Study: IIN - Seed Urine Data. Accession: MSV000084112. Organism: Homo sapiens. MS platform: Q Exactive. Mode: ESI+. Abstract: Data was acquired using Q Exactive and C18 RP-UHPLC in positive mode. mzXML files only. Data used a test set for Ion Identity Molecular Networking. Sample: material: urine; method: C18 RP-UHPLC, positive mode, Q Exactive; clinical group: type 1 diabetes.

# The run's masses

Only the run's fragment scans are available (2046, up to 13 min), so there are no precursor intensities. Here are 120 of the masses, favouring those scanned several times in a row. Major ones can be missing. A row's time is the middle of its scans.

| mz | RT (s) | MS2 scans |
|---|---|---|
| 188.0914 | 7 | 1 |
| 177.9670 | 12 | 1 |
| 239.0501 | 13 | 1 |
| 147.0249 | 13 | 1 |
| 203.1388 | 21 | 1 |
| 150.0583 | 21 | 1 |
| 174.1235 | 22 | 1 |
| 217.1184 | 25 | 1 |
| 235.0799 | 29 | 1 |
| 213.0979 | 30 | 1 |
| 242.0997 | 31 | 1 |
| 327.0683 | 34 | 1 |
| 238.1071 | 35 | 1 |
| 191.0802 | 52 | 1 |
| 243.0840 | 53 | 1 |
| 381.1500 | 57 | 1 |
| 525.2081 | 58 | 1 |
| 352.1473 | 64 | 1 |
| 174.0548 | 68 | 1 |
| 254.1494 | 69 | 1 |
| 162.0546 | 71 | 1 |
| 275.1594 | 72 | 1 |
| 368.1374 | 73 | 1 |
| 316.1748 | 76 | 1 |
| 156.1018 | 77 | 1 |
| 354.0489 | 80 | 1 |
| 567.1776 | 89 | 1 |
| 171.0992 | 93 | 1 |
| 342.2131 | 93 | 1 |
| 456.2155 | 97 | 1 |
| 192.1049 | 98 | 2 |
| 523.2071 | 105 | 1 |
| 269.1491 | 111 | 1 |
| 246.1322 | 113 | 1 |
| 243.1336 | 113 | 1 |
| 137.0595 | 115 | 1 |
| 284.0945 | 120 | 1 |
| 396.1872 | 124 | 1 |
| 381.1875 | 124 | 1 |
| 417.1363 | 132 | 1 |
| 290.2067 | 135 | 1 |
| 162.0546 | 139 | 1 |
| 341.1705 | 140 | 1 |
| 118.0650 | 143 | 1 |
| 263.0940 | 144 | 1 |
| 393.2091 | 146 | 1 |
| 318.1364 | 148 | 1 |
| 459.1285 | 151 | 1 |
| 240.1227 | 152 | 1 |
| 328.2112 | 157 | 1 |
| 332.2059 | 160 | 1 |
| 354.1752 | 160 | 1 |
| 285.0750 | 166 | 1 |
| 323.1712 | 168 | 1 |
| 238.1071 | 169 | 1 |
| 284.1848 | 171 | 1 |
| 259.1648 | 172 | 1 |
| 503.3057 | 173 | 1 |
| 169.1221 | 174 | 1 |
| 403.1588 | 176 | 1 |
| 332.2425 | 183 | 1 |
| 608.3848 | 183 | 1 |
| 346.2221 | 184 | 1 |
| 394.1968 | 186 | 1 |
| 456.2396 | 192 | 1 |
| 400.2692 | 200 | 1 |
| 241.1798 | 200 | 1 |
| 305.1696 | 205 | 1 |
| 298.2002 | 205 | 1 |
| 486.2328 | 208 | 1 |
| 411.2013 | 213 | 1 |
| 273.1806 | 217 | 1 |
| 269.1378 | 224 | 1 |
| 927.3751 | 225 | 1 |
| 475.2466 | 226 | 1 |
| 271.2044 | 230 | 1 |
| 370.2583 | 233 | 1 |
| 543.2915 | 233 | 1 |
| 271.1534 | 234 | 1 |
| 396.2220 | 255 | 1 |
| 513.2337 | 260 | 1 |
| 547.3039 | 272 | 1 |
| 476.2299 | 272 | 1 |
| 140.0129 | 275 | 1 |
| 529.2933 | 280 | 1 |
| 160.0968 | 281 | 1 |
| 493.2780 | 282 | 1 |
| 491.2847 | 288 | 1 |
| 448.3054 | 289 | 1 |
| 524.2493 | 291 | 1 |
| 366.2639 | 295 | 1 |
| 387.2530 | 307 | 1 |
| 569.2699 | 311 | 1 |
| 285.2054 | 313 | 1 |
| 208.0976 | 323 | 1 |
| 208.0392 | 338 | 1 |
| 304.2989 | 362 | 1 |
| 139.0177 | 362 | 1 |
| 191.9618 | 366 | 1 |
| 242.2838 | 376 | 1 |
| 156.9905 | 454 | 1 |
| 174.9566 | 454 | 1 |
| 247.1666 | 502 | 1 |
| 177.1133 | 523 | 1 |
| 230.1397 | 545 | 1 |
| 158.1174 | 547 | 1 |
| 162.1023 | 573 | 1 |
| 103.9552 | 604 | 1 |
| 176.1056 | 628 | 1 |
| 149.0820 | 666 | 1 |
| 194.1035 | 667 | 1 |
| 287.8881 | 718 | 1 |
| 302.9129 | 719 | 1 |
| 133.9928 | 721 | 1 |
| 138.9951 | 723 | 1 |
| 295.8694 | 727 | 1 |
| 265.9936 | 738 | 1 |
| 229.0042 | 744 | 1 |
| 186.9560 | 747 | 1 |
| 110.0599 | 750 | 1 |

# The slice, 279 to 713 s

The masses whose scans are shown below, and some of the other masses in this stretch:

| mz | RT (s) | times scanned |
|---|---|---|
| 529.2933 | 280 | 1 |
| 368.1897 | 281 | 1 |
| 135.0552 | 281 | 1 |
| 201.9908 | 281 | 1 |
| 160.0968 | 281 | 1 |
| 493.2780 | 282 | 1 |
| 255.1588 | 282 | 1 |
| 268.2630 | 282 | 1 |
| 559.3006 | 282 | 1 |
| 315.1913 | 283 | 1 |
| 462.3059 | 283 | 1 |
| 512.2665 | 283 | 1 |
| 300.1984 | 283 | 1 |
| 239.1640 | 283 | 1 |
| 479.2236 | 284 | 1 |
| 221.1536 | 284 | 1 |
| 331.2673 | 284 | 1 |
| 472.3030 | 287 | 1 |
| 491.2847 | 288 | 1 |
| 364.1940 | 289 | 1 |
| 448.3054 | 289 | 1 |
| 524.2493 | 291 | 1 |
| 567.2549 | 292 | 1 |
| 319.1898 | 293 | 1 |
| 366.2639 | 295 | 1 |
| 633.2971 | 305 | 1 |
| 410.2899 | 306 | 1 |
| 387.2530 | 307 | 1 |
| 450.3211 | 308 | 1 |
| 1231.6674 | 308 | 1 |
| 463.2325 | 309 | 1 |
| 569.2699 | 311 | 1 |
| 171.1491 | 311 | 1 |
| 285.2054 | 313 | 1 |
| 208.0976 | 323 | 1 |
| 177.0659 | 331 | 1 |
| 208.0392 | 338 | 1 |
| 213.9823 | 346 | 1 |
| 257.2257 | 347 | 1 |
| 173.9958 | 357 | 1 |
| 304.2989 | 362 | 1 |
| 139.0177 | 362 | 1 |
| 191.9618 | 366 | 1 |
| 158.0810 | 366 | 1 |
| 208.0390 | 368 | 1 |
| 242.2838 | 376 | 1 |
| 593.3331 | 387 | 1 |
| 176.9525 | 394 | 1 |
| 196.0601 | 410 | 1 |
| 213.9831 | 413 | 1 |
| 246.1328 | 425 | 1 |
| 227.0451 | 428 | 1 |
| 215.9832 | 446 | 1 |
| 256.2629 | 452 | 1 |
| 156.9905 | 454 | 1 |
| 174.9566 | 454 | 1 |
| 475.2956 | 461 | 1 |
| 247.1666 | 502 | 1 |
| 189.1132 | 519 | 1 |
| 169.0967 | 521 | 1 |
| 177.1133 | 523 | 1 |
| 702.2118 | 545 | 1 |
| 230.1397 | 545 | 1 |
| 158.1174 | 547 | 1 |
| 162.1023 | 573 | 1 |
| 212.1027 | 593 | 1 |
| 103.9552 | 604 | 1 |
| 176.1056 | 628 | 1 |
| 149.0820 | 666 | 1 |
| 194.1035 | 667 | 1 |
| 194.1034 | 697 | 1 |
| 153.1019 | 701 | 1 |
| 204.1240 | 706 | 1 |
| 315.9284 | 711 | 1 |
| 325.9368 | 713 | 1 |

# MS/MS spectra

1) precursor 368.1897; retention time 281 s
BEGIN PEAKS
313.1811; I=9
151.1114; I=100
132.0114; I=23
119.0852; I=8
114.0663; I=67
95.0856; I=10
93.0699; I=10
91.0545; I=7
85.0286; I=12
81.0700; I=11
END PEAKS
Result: Tentative composition C19H30NO4S+. A better scan would help confirm this.

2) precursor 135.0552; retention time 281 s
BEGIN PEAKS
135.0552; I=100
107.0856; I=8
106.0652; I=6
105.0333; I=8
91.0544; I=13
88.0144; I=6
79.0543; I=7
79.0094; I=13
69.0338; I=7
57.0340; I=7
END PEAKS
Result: Fragments: 79.0543 C6H7+, 69.0338 C4H5O+, 57.0340 C3H5O+. Tentative composition C7H7N2O+.

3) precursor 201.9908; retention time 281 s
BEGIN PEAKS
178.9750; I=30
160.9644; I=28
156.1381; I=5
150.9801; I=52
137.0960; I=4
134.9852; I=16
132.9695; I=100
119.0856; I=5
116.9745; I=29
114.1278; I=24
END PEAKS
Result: Reads as inorganic or metal-containing ion.

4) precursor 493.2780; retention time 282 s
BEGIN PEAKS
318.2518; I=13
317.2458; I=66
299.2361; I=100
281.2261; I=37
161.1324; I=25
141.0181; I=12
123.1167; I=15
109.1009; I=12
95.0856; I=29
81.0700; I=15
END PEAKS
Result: Fragment formulas: 299.2361 C21H31O+, 281.2261 C21H29+, 95.0856 C7H11+. Composition C27H41O8+; not identified further.

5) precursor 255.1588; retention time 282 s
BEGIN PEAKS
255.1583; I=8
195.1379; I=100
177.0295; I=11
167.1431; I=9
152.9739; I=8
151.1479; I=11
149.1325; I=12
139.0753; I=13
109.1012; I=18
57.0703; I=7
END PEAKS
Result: Peaks explained: 195.1379 C12H19O2+, 149.1325 C11H17+, 139.0753 C8H11O2+, 109.1012 C8H13+. C14H23O4+; most likely C14H22O4 as [M+H]+. No structure assigned.

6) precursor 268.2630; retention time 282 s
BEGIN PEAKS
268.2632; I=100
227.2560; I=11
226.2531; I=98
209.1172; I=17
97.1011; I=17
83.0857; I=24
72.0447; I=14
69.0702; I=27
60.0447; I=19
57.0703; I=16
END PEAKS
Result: Tentative composition C17H34NO+.

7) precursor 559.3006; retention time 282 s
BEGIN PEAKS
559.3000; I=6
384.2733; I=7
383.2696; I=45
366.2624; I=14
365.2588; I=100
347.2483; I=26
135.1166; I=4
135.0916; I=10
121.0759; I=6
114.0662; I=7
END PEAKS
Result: Tentative composition C30H43N2O8+.

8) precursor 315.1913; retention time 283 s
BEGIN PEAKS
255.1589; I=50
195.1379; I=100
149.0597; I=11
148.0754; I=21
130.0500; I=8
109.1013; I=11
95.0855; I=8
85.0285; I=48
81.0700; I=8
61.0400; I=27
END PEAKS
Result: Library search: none. Tentative formulas, best first: C15H27N2O5+ 0.63. If right, neutral C15H26N2O5, [M+H]+. Small ions: 130.0500 C5H8NO3+, 109.1013 C8H13+, 95.0855 C7H11+, 85.0285 C4H5O2+, 81.0700 C6H9+.

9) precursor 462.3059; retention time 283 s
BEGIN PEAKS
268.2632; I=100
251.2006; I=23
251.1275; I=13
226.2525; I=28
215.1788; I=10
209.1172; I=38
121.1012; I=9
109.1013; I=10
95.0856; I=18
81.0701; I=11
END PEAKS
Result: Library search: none. Tentative formulas, best first: C23H44NO8+ 0.79. Small ions: 121.1012 C9H13+, 109.1013 C8H13+, 95.0856 C7H11+, 81.0701 C6H9+.

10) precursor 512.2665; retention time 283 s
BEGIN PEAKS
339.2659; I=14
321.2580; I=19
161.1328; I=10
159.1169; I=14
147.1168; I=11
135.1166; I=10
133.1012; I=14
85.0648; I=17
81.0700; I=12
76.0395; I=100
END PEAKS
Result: C26H42NO7S+; most likely C26H41NO7S as [M+H]+. No structure assigned.
Candidates, with the chance of each:
CC(CCC(=O)NCC(=O)O)C1CCC2C3CC=C4CC(OS(=O)(=O)O)CCC4(C)C3CCC12C as [M+H]+ (0.27)
CC(CCC(=O)NCC(=O)O)C1CCC2C3C(O)CC4CC(OS(=O)(=O)O)CCC4(C)C3CCC12C as [M+H-H2O]+ (0.05)
not listed (0.68)

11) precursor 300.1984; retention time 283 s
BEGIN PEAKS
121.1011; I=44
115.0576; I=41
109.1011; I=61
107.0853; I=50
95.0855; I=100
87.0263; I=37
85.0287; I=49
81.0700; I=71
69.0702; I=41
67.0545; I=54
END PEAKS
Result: Tentative composition C16H30NO2S+.

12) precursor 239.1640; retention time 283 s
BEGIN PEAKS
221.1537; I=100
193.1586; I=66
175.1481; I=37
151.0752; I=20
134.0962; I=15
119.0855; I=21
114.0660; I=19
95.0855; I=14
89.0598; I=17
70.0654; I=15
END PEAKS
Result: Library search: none. Formula: undetermined. Losses from the precursor: H2O to 221.1537, CH2O2 to 193.1586, CH2O2 + H2O to 175.1481. Small ions: 119.0855 C9H11+, 95.0855 C7H11+, 89.0598 C4H9O2+.

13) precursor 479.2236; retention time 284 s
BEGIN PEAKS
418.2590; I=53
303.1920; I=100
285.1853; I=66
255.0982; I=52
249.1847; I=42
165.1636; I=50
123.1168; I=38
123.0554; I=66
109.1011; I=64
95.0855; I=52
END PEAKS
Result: C23H36NaO9+; most likely C23H36O9 as [M+Na]+. No structure assigned. A better scan would help confirm this.

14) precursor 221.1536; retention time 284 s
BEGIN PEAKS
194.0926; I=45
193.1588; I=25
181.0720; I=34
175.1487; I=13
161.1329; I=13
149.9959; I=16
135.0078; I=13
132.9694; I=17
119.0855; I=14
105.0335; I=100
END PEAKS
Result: Tentative composition C14H21O2+.

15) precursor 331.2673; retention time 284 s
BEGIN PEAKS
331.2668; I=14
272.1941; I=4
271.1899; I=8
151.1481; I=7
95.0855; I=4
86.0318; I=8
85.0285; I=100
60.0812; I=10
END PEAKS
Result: Probably CAR 11:0, C18H35NO4, as [M+H]+. The selected precursor is its M+1 isotope peak.

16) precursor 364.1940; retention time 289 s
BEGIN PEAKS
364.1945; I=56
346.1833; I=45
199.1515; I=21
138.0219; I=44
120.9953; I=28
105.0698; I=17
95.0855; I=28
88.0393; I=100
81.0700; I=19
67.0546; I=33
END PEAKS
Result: Tentative composition C20H30NO3S+. A better scan would help confirm this.

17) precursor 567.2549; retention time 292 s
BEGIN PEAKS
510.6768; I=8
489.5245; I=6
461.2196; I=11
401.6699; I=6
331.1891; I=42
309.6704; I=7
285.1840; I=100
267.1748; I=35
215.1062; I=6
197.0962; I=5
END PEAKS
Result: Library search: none. Tentative formulas, best first: C27H39N2O11+ 0.10.

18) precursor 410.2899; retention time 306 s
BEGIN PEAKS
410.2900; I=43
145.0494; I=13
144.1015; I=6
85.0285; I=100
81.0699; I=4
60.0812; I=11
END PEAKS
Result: Fragments: 145.0494 C6H9O4+, 144.1015 C7H14NO2+, 85.0285 C4H5O2+, 60.0812 C3H10N+. Lipid: CAR 16:3;O (C23H39NO5, [M+H]+). Only the carbons, unsaturation and extra oxygens of the chain are known.

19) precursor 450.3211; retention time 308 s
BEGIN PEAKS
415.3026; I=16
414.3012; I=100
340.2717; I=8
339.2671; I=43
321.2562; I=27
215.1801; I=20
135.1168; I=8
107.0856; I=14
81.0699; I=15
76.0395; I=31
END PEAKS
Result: Formula C26H43NO5, ion [M+H]+. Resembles Glycoursodeoxycholic acid (C1(O)CC2CC(O)CCC2(C)C2CCC3(C)C(C(C)CCC(=O)NCC(=O)O)CCC3C12) but not peak for peak; possibly an isomer. The spectrum does not separate it from glycodeoxycholic acid (CC(CCC(=O)NCC(=O)O)C1CCC2C3CCC4CC(O)CCC4(C)C3CC(O)C12C).

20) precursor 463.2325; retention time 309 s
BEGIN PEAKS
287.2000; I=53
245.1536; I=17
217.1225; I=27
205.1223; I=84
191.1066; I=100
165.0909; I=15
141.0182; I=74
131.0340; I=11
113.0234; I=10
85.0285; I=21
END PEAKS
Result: Fragment formulas: 205.1223 C13H17O2+, 191.1066 C12H15O2+, 141.0182 C6H5O4+. Composition C25H35O8+; not identified further.

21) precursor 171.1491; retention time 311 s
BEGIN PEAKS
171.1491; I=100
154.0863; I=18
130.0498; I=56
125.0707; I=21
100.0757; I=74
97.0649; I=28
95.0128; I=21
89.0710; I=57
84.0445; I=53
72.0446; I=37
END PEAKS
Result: C9H19N2O+; most likely C9H18N2O as [M+H]+. No structure assigned.
Candidates for C9H18N2O [M+H]+, with the chance of each:
3-Cyclohexyl-1,1-dimethylurea, CN(C)C(=O)NC1CCCCC1 (0.12)
not listed (0.88)

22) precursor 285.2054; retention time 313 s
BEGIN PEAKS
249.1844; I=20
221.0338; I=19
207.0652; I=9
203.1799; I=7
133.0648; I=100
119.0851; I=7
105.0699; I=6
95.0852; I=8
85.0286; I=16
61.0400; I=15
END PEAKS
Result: Tentative composition C16H29O4+.
Candidates for C16H28O4 [M+H]+, with the chance of each:
Koninginin A, CCCCCCC1OC23OC1CCC2C(O)CCC3O (0.15)
Koninginin C, CCCCCCC1OC23OC1CCC2CC(O)CC3O (0.08)
not listed (0.77)

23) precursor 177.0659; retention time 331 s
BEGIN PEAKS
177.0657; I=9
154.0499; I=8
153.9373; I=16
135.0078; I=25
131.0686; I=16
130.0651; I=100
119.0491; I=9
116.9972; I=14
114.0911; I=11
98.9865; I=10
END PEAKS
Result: C9H9N2O2+; most likely C9H8N2O2 as [M+H]+. No structure assigned.

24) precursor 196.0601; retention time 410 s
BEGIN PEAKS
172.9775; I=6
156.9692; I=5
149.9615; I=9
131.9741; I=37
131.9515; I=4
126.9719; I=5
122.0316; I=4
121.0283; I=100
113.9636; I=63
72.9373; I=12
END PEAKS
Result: Composition C9H10NO4+; not identified further.

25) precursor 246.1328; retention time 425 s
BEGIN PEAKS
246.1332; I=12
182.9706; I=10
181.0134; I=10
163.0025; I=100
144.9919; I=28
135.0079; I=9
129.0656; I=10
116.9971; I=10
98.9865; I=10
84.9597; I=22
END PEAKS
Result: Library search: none. Formula: undetermined.

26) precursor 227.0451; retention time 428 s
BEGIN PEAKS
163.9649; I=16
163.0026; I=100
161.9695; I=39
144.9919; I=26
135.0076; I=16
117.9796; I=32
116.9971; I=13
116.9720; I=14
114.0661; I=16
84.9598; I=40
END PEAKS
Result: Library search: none. Formula: undetermined.

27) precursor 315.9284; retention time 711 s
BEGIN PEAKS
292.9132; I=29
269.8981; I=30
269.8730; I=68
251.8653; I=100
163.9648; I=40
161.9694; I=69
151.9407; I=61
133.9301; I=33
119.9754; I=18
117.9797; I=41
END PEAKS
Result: Reads as inorganic or metal-containing ion.

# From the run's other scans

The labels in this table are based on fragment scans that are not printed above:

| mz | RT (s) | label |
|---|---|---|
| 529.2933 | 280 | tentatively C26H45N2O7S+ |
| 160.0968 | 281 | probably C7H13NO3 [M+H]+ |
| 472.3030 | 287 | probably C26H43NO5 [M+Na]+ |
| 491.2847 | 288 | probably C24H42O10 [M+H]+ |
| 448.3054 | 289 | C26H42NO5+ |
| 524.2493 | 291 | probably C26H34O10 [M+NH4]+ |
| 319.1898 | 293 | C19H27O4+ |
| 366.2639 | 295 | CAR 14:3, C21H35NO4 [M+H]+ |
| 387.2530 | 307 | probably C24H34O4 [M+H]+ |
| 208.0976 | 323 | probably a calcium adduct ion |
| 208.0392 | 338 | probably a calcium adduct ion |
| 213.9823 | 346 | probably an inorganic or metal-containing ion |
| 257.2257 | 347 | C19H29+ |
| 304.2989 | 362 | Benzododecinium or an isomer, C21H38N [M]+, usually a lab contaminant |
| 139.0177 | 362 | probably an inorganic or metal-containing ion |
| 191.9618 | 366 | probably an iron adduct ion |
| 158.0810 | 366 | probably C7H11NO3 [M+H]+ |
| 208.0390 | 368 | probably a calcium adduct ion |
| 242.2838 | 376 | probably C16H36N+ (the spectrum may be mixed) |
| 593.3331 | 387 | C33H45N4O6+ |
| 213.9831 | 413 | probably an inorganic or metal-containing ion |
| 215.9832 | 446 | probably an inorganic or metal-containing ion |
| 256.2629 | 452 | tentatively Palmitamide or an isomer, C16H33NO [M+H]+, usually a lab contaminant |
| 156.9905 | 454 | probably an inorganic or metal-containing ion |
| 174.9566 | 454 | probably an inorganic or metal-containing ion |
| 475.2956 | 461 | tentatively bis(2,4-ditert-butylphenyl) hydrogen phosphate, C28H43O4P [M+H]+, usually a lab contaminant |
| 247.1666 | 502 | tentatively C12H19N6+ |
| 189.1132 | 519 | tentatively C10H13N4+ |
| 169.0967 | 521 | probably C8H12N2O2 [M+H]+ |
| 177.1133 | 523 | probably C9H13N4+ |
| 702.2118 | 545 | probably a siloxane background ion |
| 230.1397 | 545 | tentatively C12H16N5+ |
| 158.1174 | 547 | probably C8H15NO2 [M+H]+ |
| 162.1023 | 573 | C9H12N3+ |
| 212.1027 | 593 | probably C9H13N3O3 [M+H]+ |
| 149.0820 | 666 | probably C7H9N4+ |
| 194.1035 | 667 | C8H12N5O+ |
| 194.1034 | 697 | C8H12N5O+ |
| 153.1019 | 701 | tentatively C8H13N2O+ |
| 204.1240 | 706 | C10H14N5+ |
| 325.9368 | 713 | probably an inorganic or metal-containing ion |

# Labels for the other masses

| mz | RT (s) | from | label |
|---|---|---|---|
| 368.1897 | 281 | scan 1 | tentatively C19H30NO4S+ |
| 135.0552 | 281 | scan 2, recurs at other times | tentatively C7H7N2O+ (perhaps background, or a peak's tail) |
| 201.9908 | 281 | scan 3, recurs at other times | probably an inorganic or metal-containing ion (perhaps background, or a peak's tail) |
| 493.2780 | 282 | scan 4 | C27H41O8+ |
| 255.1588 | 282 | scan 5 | probably C14H22O4 [M+H]+ |
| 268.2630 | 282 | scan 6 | tentatively C17H34NO+ |
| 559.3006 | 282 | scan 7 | tentatively C30H43N2O8+ |
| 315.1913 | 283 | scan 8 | no label |
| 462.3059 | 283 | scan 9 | no label |
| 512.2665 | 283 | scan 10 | probably C26H41NO7S [M+H]+ |
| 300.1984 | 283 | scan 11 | tentatively C16H30NO2S+ |
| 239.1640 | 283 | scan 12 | no label |
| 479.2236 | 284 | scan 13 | probably C23H36O9 [M+Na]+ |
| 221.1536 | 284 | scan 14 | tentatively C14H21O2+ |
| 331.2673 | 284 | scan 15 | perhaps an isotope peak of C18H36NO4+ |
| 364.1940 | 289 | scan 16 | tentatively C20H30NO3S+ |
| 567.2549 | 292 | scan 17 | no label |
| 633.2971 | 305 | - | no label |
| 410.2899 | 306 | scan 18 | CAR 16:3;O, C23H39NO5 [M+H]+ |
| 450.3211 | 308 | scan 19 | tentatively Glycoursodeoxycholic acid or an isomer, C26H43NO5 [M+H]+ |
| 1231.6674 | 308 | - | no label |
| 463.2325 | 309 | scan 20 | C25H35O8+ |
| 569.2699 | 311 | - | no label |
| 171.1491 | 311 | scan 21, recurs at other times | probably C9H18N2O [M+H]+ (perhaps background, or a peak's tail) |
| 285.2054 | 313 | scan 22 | tentatively C16H29O4+ |
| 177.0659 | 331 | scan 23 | probably C9H8N2O2 [M+H]+ |
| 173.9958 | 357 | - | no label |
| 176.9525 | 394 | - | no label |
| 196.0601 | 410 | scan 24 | probably C9H10NO4+ |
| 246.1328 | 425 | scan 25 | no label |
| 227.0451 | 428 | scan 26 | no label |
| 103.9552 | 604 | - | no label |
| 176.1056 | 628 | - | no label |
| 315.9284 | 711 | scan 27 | probably an inorganic or metal-containing ion |